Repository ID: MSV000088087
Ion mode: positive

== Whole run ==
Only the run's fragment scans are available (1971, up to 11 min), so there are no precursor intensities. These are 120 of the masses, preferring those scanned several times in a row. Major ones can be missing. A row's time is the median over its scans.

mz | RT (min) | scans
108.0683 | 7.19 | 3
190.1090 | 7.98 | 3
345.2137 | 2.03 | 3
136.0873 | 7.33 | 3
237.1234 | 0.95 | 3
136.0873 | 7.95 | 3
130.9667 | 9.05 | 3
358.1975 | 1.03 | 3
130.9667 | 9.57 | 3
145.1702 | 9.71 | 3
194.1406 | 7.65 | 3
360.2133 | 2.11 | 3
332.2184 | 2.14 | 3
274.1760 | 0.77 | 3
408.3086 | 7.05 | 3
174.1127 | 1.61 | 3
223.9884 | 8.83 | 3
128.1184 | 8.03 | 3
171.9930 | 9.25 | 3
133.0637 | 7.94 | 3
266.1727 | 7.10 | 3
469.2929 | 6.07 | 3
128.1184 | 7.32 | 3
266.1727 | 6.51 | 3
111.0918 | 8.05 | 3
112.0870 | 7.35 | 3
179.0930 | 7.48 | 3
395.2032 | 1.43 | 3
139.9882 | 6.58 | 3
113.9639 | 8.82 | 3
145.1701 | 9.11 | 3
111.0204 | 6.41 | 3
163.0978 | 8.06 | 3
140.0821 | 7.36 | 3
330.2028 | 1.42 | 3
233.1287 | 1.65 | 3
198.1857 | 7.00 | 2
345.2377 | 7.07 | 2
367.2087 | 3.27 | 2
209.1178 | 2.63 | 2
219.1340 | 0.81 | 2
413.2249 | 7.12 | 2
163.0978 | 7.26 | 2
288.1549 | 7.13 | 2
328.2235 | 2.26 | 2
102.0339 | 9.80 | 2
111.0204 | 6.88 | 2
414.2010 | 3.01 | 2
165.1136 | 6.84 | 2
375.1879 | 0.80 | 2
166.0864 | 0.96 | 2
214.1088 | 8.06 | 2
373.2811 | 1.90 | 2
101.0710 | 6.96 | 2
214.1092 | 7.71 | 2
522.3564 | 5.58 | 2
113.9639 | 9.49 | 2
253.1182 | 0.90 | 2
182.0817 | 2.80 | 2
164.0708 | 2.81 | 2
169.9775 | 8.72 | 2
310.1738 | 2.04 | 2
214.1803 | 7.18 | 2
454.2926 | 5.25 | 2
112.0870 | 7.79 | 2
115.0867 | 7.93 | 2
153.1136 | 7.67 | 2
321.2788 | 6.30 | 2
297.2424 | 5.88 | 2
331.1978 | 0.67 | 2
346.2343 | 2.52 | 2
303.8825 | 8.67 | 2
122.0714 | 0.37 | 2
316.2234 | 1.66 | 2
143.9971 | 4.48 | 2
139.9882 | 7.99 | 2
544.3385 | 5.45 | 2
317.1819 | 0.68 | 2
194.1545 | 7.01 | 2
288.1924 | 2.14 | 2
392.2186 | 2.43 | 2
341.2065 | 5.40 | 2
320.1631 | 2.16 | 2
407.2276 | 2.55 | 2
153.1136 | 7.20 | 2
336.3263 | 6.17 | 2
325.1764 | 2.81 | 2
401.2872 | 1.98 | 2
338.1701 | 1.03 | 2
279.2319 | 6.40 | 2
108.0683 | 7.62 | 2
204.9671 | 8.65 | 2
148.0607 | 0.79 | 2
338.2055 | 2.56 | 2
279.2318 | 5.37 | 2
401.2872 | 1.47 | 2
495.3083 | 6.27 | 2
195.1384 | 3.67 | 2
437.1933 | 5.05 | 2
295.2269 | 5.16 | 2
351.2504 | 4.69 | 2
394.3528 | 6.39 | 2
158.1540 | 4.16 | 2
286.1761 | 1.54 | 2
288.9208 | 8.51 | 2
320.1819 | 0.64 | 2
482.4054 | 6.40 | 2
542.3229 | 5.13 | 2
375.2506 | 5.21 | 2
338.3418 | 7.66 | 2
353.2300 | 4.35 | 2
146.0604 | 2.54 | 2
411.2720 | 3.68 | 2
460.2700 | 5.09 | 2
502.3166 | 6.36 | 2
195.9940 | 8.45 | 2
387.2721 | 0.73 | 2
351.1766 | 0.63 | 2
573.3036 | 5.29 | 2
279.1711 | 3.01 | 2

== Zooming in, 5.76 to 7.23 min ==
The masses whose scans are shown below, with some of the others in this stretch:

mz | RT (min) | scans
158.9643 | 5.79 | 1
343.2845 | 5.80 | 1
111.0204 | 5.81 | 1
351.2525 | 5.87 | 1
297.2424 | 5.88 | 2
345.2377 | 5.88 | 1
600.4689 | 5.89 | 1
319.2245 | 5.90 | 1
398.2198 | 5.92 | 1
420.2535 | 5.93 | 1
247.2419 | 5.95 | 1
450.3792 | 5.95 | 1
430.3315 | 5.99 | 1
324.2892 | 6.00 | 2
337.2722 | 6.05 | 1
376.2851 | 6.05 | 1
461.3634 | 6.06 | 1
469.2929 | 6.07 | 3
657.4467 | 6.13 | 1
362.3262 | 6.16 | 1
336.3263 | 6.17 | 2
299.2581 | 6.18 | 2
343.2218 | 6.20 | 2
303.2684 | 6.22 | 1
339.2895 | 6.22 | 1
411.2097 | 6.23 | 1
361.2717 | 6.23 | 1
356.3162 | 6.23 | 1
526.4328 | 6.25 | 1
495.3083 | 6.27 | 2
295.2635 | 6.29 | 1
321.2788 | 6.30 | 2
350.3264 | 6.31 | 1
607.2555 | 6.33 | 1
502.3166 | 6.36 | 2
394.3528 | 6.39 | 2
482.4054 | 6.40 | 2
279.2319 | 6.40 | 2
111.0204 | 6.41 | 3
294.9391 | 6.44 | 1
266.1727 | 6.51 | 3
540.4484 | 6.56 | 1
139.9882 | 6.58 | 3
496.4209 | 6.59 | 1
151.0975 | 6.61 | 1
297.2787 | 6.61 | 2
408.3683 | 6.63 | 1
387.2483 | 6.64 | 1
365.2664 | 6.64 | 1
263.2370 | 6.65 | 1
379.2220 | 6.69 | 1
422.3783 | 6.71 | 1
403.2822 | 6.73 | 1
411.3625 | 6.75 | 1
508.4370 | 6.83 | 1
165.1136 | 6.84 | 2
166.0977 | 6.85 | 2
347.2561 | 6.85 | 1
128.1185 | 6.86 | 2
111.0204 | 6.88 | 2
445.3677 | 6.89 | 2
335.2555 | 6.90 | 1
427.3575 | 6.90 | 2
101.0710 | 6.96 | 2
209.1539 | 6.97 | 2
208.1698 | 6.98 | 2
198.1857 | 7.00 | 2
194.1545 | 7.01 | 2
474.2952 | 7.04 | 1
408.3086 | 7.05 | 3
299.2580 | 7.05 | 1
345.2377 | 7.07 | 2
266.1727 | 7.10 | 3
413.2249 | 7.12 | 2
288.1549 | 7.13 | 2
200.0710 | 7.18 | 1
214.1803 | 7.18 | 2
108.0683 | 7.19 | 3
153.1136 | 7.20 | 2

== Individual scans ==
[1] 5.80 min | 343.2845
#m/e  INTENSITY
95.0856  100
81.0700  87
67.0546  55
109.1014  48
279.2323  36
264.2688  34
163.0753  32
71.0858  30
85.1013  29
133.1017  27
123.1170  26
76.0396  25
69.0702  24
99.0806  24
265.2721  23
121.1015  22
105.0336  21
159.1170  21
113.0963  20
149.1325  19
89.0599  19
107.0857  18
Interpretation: A weak lead: FA 18:1;O2 ethyl ester, C20H38O4, [M+H]+.
Assigned peaks:
- 279.2323 = C18H31O2+
- 159.1170 = C12H15+
- 149.1325 = C11H17+
- 133.1017 = C10H13+
- 123.1170 = C9H15+
- 121.1015 = C9H13+
- 113.0963 = C7H13O+
- 109.1014 = C8H13+
- 107.0857 = C8H11+
- 105.0336 = C7H5O+
- 99.0806 = C6H11O+
- 95.0856 = C7H11+
- 85.1013 = C6H13+
- 81.0700 = C6H9+
- 71.0858 = C5H11+
- 69.0702 = C5H9+
- 67.0546 = C5H7+

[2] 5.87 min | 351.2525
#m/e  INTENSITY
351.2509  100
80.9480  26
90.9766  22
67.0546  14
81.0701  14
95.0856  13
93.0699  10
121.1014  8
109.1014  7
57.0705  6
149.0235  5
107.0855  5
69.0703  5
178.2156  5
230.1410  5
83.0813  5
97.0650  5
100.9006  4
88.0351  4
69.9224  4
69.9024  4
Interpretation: Fragments with one fitting formula: 121.1014 C9H13+, 109.1014 C8H13+, 107.0855 C8H11+, 97.0650 C6H9O+, 95.0856 C7H11+, 93.0699 C7H9+, 81.0701 C6H9+, 69.0703 C5H9+, 67.0546 C5H7+, 57.0705 C4H9+.

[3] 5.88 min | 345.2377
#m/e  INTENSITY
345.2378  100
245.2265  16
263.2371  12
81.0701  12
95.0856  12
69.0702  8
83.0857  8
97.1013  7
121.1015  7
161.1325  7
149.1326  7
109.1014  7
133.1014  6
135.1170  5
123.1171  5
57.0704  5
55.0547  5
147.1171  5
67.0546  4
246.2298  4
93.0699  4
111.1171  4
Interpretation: Fragments with one fitting formula: 161.1325 C12H17+, 149.1326 C11H17+, 147.1171 C11H15+, 135.1170 C10H15+, 133.1014 C10H13+, 123.1171 C9H15+, 121.1015 C9H13+, 111.1171 C8H15+, 109.1014 C8H13+, 97.1013 C7H13+, 95.0856 C7H11+, 93.0699 C7H9+, 83.0857 C6H11+, 81.0701 C6H9+, 69.0702 C5H9+, 67.0546 C5H7+, 57.0704 C4H9+, 55.0547 C4H7+.

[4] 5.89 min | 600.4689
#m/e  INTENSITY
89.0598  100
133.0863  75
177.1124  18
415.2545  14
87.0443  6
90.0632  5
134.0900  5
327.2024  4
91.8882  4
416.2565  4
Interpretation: Likely Polidocanol, CCCCCCCCCCCCOCCOCCOCCOCCOCCOCCOCCOCCOCCO or a close isomer (C30H62O10, [M+NH4]+). Likely class: Organooxygen compounds.
Assigned peaks:
- 415.2545 = C18H39O10+
- 177.1124 = C8H17O4+
- 133.0863 = C6H13O3+
- 89.0598 = C4H9O2+
- 87.0443 = C4H7O2+

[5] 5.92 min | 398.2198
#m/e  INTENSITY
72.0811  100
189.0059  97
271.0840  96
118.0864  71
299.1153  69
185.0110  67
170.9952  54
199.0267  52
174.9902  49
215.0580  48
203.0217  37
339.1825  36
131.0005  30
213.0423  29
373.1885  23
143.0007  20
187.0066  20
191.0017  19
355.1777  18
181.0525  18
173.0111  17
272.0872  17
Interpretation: Fragments with one fitting formula: 118.0864 C5H12NO2+, 72.0811 C4H10N+.

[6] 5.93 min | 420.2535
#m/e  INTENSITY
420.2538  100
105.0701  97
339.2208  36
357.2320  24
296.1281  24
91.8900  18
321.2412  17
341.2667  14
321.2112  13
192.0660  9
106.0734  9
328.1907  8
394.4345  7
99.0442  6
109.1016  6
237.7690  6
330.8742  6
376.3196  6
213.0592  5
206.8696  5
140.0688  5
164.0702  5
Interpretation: Best ion formula, uncertain: C27H34NO3+.
Assigned peaks:
- 420.2538 = C27H34NO3+ (precursor)
- 339.2208 = C22H29NO2+•
- 328.1907 = C20H26NO3+ loss of C7H8
- 296.1281 = C18H18NO3+
- 192.0660 = C10H10NO3+
- 164.0702 = C9H10NO2+
- 109.1016 = C8H13+
- 105.0701 = C8H9+
- 99.0442 = C5H7O2+
Possible structures for C27H33NO3 [M+H]+ (probability):
- Isohericerin, COc1cc2c(c(O)c1CC=C(C)CCC=C(C)C)CN(CCc1ccccc1)C2=O (0.15)
- Hericerin, COc1cc2c(c(O)c1CC=C(C)CCC=C(C)C)C(=O)N(CCc1ccccc1)C2 (0.07)
- COc1cc2c(c(O)c1CC=C(C)CCC=C(C)C)CN(Cc1ccccc1C)C2=O (0.04)
- not listed (0.74)

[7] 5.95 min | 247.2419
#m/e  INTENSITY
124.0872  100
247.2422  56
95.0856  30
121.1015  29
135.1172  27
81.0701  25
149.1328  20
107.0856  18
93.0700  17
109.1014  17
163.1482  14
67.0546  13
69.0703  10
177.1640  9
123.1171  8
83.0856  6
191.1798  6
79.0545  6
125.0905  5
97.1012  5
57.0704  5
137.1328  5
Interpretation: Ion formula C18H31+; adduct and structure open.
Assigned peaks:
- 247.2422 = C18H31+ (precursor)
- 191.1798 = C14H23+ loss of C4H8
- 177.1640 = C13H21+ loss of C5H10
- 163.1482 = C12H19+ loss of C6H12
- 149.1328 = C11H17+ loss of C7H14
- 137.1328 = C10H17+
- 135.1172 = C10H15+
- 123.1171 = C9H15+
- 121.1015 = C9H13+
- 109.1014 = C8H13+
- 107.0856 = C8H11+
- 97.1012 = C7H13+
- 95.0856 = C7H11+
- 93.0700 = C7H9+
- 83.0856 = C6H11+
- 81.0701 = C6H9+
- 79.0545 = C6H7+
- 69.0703 = C5H9+
- 67.0546 = C5H7+
- 57.0704 = C4H9+
Possible structures (probability):
- octadeca-7,9,12-trien-6-ol, CCCCCC=CCC=CC=CC(O)CCCCC as [M+H-H2O]+ (0.16)
- octadeca-9,12,15-trien-8-ol, CCC=CCC=CCC=CC(O)CCCCCCC as [M+H-H2O]+ (0.08)
- octadeca-3,6,9,12-tetraene, CCC=CCC=CCC=CCC=CCCCCC as [M+H]+ (0.06)
- not listed (0.70)

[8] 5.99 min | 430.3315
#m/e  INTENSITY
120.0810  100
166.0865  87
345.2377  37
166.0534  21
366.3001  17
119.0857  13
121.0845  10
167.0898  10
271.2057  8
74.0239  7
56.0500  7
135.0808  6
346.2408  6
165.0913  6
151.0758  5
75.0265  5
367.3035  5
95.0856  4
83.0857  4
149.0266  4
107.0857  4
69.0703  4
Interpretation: Ion formula C27H44NO3+; adduct and structure open.
Assigned peaks:
- 366.3001 = C22H40NO3+ loss of C5H4
- 271.2057 = C19H27O+
- 166.0865 = C9H12NO2+
- 165.0913 = C10H13O2+
- 151.0758 = C9H11O2+
- 135.0808 = C9H11O+
- 120.0810 = C8H10N+
- 119.0857 = C9H11+
- 107.0857 = C8H11+
- 95.0856 = C7H11+
- 83.0857 = C6H11+
- 74.0239 = C2H4NO2+
- 56.0500 = C3H6N+

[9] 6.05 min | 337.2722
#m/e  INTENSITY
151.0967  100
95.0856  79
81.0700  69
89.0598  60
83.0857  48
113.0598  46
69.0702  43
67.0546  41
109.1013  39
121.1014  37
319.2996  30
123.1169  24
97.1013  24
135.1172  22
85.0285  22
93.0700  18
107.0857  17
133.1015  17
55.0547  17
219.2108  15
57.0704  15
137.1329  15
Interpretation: Ion formula C21H37O3+; adduct and structure open.
Assigned peaks:
- 219.2108 = C16H27+
- 137.1329 = C10H17+
- 135.1172 = C10H15+
- 133.1015 = C10H13+
- 123.1169 = C9H15+
- 121.1014 = C9H13+
- 113.0598 = C6H9O2+
- 109.1013 = C8H13+
- 107.0857 = C8H11+
- 97.1013 = C7H13+
- 95.0856 = C7H11+
- 93.0700 = C7H9+
- 85.0285 = C4H5O2+
- 83.0857 = C6H11+
- 81.0700 = C6H9+
- 69.0702 = C5H9+
- 67.0546 = C5H7+
- 57.0704 = C4H9+
- 55.0547 = C4H7+
Possible structures for C21H36O3 [M+H]+ (probability):
- CCCCCC=CCC=CCCCCCC=CC(=O)CC(O)CO (in silico) (0.14)
- CCCCCCCCC=CC=C(C)C1CCCC(CC(=O)OC)O1 (0.03)
- not listed (0.83)

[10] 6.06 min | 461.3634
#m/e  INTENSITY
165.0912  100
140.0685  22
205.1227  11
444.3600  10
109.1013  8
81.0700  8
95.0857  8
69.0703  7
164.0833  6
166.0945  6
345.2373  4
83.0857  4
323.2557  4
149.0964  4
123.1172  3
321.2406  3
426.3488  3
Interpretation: Best ion formula, uncertain: C29H49O4+. Likely class: Prenol lipids.
Assigned peaks:
- 205.1227 = C13H17O2+
- 165.0912 = C10H13O2+
- 109.1013 = C8H13+
- 95.0857 = C7H11+
- 83.0857 = C6H11+
- 81.0700 = C6H9+
- 69.0703 = C5H9+
Possible structures for C29H48O4 [M+H]+ (probability):
- 13'-carboxy-alpha-tocopherol, Cc1c(C)c2c(c(C)c1O)CCC(C)(CCCC(C)CCCC(C)CCCC(C)C(=O)O)O2 (0.39)
- not listed (0.61)

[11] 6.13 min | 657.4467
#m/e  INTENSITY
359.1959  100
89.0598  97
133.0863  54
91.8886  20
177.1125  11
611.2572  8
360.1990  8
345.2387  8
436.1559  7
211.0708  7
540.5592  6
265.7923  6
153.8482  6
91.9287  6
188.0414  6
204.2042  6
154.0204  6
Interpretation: Fragments with one fitting formula: 133.0863 C6H13O3+, 89.0598 C4H9O2+. Commonly read as 133.0863 (polyethylene glycol unit), 89.0598 (polyethylene glycol unit), though other structures fit.

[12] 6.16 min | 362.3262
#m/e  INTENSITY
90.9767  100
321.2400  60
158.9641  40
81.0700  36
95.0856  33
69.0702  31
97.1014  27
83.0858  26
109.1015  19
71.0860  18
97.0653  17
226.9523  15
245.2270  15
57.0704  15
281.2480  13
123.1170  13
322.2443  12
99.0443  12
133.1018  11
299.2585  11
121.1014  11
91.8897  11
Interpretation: Best ion formula, uncertain: C20H44NO4+. Another ion of the same compound would help confirm this.
Assigned peaks:
- 299.2585 = C18H35O3+
- 281.2480 = C18H33O2+
- 245.2270 = C18H29+
- 133.1018 = C10H13+
- 123.1170 = C9H15+
- 121.1014 = C9H13+
- 109.1015 = C8H13+
- 99.0443 = C5H7O2+
- 97.1014 = C7H13+
- 97.0653 = C6H9O+
- 95.0856 = C7H11+
- 83.0858 = C6H11+
- 81.0700 = C6H9+
- 71.0860 = C5H11+
- 69.0702 = C5H9+
- 57.0704 = C4H9+

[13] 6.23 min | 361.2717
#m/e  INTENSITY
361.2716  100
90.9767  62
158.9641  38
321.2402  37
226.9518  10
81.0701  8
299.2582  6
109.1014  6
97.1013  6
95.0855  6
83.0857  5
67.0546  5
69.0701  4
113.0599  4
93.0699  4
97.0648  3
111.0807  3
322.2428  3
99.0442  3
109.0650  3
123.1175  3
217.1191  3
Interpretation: Ion formula C21H38NaO3+; adduct and structure open. Another ion of the same compound would help confirm this.

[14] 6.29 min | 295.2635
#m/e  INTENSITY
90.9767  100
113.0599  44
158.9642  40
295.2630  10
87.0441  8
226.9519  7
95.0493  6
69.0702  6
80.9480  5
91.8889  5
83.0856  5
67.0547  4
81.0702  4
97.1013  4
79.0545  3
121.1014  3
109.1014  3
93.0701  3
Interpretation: Best ion formula, uncertain: C19H35O2+. Much of the strong signal is not assigned to this ion.

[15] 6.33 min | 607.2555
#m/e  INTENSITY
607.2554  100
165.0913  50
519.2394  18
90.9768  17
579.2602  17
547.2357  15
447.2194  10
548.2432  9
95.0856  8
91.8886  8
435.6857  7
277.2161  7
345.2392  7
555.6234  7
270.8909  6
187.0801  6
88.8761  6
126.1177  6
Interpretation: Best ion formula, uncertain: C35H35N4O6+. This spectrum alone may not be enough to confirm it.
Assigned peaks:
- 607.2554 = C35H35N4O6+ (precursor)
- 579.2602 = C34H35N4O5+ loss of CO
- 547.2357 = C33H31N4O4+ loss of C2H4O2
- 519.2394 = C32H31N4O3+ loss of C3H4O3
- 447.2194 = C29H27N4O+
- 165.0913 = C10H13O2+
- 95.0856 = C7H11+

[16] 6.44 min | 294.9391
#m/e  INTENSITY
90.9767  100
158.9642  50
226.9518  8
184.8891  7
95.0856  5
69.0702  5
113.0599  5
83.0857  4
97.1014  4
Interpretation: Reads as salt cluster ion.

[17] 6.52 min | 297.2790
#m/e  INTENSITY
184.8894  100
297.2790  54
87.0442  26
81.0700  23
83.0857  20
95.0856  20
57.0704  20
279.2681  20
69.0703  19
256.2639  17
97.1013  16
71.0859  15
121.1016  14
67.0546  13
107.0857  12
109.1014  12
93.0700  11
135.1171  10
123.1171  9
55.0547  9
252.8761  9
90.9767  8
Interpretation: Likely formula C19H36O2 ([M+H]+, ion C19H37O2+).
Assigned peaks:
- 297.2790 = C19H37O2+ (precursor)
- 279.2681 = C19H35O+ loss of H2O
- 135.1171 = C10H15+
- 123.1171 = C9H15+
- 121.1016 = C9H13+
- 109.1014 = C8H13+
- 107.0857 = C8H11+
- 97.1013 = C7H13+
- 95.0856 = C7H11+
- 93.0700 = C7H9+
- 87.0442 = C4H7O2+
- 83.0857 = C6H11+
- 81.0700 = C6H9+
- 71.0859 = C5H11+
- 69.0703 = C5H9+
- 67.0546 = C5H7+
- 57.0704 = C4H9+
- 55.0547 = C4H7+

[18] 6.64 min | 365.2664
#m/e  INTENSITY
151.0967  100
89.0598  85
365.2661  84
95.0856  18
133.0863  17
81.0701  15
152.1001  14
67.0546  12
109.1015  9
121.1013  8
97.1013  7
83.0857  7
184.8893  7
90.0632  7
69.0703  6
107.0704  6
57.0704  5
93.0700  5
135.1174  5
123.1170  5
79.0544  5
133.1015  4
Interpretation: Best ion formula, uncertain: C20H38NaO4+. Another ion of the same compound would help confirm this.
Assigned peaks:
- 365.2661 = C20H38NaO4+ (precursor)
- 151.0967 = C6H15O4+
- 135.1174 = C10H15+
- 133.1015 = C10H13+
- 123.1170 = C9H15+
- 121.1013 = C9H13+
- 109.1015 = C8H13+
- 107.0704 = C4H11O3+
- 97.1013 = C7H13+
- 95.0856 = C7H11+
- 93.0700 = C7H9+
- 83.0857 = C6H11+
- 81.0701 = C6H9+
- 79.0544 = C6H7+
- 69.0703 = C5H9+
- 67.0546 = C5H7+
- 57.0704 = C4H9+

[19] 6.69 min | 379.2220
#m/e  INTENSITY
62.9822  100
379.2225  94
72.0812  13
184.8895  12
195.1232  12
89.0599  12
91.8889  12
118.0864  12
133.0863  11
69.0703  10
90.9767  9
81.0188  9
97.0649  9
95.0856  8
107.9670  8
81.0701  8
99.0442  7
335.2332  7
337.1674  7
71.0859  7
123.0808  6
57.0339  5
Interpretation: Fragments with one fitting formula: 133.0863 C6H13O3+, 123.0808 C8H11O+, 118.0864 C5H12NO2+, 99.0442 C5H7O2+, 97.0649 C6H9O+, 95.0856 C7H11+, 89.0599 C4H9O2+, 81.0701 C6H9+, 72.0812 C4H10N+, 71.0859 C5H11+, 69.0703 C5H9+, 57.0339 C3H5O+.

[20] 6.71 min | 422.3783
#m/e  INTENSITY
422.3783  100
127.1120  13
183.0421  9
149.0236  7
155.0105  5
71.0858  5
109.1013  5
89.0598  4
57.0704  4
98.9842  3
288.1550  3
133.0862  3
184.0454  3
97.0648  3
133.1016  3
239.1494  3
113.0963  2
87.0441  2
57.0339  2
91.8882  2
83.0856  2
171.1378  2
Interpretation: Fragments with one fitting formula: 171.1378 C10H19O2+, 133.1016 C10H13+, 133.0862 C6H13O3+, 127.1120 C8H15O+, 113.0963 C7H13O+, 109.1013 C8H13+, 97.0648 C6H9O+, 89.0598 C4H9O2+, 87.0441 C4H7O2+, 83.0856 C6H11+, 71.0858 C5H11+, 57.0704 C4H9+, 57.0339 C3H5O+. Commonly read as 133.0862 (polyethylene glycol unit), 89.0598 (polyethylene glycol unit), though other structures fit.

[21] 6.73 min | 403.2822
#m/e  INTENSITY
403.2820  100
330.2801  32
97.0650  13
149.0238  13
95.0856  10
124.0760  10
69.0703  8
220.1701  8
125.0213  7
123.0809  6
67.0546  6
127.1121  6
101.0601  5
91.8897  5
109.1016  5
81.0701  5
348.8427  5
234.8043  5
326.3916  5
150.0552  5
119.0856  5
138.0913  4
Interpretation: Best ion formula, uncertain: C23H40NaO4+. This scan alone may not settle the call.

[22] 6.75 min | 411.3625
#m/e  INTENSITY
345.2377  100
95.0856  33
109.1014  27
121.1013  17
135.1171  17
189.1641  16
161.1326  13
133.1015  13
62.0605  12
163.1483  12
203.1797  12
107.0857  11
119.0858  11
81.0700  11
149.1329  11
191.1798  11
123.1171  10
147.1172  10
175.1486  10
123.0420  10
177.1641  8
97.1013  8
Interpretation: Best ion formula, uncertain: C29H47O+.
Assigned peaks:
- 203.1797 = C15H23+
- 191.1798 = C14H23+
- 189.1641 = C14H21+
- 177.1641 = C13H21+
- 175.1486 = C13H19+
- 163.1483 = C12H19+
- 161.1326 = C12H17+
- 149.1329 = C11H17+
- 147.1172 = C11H15+
- 135.1171 = C10H15+
- 133.1015 = C10H13+
- 123.1171 = C9H15+
- 121.1013 = C9H13+
- 119.0858 = C9H11+
- 109.1014 = C8H13+
- 107.0857 = C8H11+
- 97.1013 = C7H13+
- 95.0856 = C7H11+
- 81.0700 = C6H9+

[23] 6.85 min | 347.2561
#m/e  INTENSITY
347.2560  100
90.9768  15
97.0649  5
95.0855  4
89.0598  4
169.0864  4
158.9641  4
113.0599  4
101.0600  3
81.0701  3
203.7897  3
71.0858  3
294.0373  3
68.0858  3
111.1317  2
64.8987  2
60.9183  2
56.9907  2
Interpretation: Best ion formula, uncertain: C20H36NaO3+. Another ion of the same compound would help confirm this.

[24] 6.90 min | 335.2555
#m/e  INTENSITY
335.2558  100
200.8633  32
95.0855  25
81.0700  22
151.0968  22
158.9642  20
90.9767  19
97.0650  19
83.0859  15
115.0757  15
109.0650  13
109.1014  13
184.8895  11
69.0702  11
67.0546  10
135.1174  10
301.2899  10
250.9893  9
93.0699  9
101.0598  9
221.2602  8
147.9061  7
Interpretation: Likely formula C19H36O3 ([M+Na]+, ion C19H36NaO3+). Another ion of the same compound would help confirm this.
Assigned peaks:
- 335.2558 = C19H36NaO3+ (precursor)
- 135.1174 = C10H15+
- 115.0757 = C6H11O2+
- 109.1014 = C8H13+
- 109.0650 = C7H9O+
- 101.0598 = C5H9O2+
- 97.0650 = C6H9O+
- 95.0855 = C7H11+
- 93.0699 = C7H9+
- 83.0859 = C6H11+
- 81.0700 = C6H9+
- 69.0702 = C5H9+
- 67.0546 = C5H7+

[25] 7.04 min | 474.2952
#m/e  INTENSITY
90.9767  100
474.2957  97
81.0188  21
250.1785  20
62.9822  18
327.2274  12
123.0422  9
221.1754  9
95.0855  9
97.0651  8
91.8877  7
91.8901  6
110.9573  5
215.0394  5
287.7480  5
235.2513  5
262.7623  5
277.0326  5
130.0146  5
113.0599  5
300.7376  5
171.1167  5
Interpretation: Fragments with one fitting formula: 97.0651 C6H9O+, 95.0855 C7H11+.

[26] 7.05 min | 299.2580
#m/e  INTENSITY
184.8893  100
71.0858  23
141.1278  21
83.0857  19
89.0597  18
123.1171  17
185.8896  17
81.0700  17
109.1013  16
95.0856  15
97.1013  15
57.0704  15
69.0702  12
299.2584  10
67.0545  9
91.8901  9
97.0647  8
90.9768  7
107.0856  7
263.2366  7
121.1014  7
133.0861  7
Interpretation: Ion formula C18H35O3+; adduct and structure open.
Assigned peaks:
- 299.2584 = C18H35O3+ (precursor)
- 263.2366 = C18H31O+ loss of 2 H2O
- 141.1278 = C9H17O+
- 123.1171 = C9H15+
- 121.1014 = C9H13+
- 109.1013 = C8H13+
- 107.0856 = C8H11+
- 97.1013 = C7H13+
- 97.0647 = C6H9O+
- 95.0856 = C7H11+
- 83.0857 = C6H11+
- 81.0700 = C6H9+
- 71.0858 = C5H11+
- 69.0702 = C5H9+
- 67.0545 = C5H7+
- 57.0704 = C4H9+

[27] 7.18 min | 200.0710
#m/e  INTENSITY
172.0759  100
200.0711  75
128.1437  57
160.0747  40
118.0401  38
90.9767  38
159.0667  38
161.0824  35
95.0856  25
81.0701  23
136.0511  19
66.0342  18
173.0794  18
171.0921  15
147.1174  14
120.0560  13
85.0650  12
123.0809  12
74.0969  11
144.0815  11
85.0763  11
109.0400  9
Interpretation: Best ion formula, uncertain: C12H10NO2+. This spectrum alone may not be enough to confirm it.

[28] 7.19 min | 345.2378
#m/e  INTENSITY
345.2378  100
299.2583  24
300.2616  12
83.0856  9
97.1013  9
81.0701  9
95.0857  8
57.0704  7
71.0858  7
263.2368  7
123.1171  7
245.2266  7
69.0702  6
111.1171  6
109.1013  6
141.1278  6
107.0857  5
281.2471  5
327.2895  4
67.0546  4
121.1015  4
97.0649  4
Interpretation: Fragments with one fitting formula: 141.1278 C9H17O+, 123.1171 C9H15+, 121.1015 C9H13+, 111.1171 C8H15+, 109.1013 C8H13+, 107.0857 C8H11+, 97.1013 C7H13+, 97.0649 C6H9O+, 95.0857 C7H11+, 83.0856 C6H11+, 81.0701 C6H9+, 71.0858 C5H11+, 69.0702 C5H9+, 67.0546 C5H7+, 57.0704 C4H9+.

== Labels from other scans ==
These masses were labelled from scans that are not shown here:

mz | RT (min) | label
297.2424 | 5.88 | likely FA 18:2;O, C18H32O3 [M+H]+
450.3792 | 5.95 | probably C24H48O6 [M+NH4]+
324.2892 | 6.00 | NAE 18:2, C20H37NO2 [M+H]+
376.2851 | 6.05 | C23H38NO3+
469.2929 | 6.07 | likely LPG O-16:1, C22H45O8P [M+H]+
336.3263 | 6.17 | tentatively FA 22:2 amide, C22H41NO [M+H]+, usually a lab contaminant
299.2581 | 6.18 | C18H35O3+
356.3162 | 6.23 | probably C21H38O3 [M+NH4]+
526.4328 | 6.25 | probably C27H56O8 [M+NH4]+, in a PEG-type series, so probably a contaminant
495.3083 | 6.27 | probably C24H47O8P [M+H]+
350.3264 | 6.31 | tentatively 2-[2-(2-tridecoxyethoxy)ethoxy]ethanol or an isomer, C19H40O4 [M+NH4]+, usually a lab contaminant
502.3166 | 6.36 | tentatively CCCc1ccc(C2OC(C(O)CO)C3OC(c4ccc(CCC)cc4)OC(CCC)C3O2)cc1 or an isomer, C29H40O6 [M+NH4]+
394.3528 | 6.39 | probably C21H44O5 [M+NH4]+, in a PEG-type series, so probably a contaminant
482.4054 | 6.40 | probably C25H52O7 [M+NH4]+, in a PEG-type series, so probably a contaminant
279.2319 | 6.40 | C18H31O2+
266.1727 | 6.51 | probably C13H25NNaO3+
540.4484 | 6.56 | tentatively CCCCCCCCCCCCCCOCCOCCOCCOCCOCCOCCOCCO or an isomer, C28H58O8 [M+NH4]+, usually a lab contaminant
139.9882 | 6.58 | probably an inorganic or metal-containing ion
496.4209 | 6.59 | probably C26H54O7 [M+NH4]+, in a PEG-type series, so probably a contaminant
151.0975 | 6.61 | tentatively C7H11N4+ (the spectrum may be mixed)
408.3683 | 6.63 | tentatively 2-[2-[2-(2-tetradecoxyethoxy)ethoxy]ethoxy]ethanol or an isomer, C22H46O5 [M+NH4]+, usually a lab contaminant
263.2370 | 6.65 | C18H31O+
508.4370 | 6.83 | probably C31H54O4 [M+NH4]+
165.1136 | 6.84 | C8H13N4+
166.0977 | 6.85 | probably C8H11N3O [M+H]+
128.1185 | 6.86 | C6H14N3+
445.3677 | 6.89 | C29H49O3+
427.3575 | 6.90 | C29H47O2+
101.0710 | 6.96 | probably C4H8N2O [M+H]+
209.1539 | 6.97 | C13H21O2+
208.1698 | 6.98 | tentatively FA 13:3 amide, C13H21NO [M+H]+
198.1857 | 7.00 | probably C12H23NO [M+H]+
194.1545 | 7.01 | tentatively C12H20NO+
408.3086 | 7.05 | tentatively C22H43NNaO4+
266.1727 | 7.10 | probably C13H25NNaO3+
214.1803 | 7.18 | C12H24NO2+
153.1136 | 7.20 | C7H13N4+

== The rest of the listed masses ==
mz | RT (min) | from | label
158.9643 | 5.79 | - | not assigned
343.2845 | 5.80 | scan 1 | tentatively FA 18:1;O2 ethyl ester, C20H38O4 [M+H]+
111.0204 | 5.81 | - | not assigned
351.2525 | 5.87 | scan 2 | not assigned
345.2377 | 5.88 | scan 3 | not assigned
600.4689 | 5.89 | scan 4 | likely Polidocanol or an isomer, C30H62O10 [M+NH4]+, usually a lab contaminant
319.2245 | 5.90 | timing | probably [M+Na]+ of the molecule that gives 297.2424 (likely FA 18:2;O)
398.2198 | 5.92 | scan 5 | not assigned
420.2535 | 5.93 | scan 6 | tentatively C27H34NO3+
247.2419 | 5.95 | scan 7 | C18H31+
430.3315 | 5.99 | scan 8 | C27H44NO3+
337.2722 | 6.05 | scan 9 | C21H37O3+
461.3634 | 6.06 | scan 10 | tentatively C29H49O4+
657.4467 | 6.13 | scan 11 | not assigned
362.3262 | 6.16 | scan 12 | tentatively C20H44NO4+
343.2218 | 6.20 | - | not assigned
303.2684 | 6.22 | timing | probably [M+H-2H2O]+ of the molecule that gives 356.3162 (C21H38O3)
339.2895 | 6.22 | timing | probably [M+H]+ of the molecule that gives 356.3162 (C21H38O3)
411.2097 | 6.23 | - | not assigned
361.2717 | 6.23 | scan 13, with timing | probably [M+Na]+ of the molecule that gives 356.3162 (C21H38O3)
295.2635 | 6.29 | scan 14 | tentatively C19H35O2+ (the spectrum may be mixed)
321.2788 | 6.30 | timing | probably [M+H-H2O]+ of the molecule that gives 356.3162 (C21H38O3)
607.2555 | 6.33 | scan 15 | tentatively C35H35N4O6+
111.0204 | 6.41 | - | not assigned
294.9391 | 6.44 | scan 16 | probably a salt cluster ion
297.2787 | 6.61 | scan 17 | probably C19H36O2 [M+H]+
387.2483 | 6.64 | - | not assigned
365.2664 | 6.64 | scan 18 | tentatively C20H38NaO4+
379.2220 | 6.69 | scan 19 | not assigned
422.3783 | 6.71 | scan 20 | not assigned
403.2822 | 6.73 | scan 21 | tentatively C23H40NaO4+
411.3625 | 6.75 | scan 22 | tentatively C29H47O+
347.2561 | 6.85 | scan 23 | tentatively C20H36NaO3+
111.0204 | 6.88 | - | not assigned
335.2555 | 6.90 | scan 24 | probably C19H36O3 [M+Na]+
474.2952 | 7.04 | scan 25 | not assigned
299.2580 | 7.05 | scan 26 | C18H35O3+
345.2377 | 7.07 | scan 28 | not assigned
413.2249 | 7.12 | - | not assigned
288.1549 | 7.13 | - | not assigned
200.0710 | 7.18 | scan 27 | tentatively C12H10NO2+
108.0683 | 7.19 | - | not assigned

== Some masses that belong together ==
- At 5.88 min, 2 masses probably come from one molecule, likely FA 18:2;O (C18H32O3): 297.2424 [M+H]+ and 319.2245 [M+Na]+.
- At 6.23 min, 5 masses probably come from one molecule, C21H38O3: 356.3162 [M+NH4]+, 339.2895 [M+H]+, 361.2717 [M+Na]+, 321.2788 [M+H-H2O]+ and 303.2684 [M+H-2H2O]+.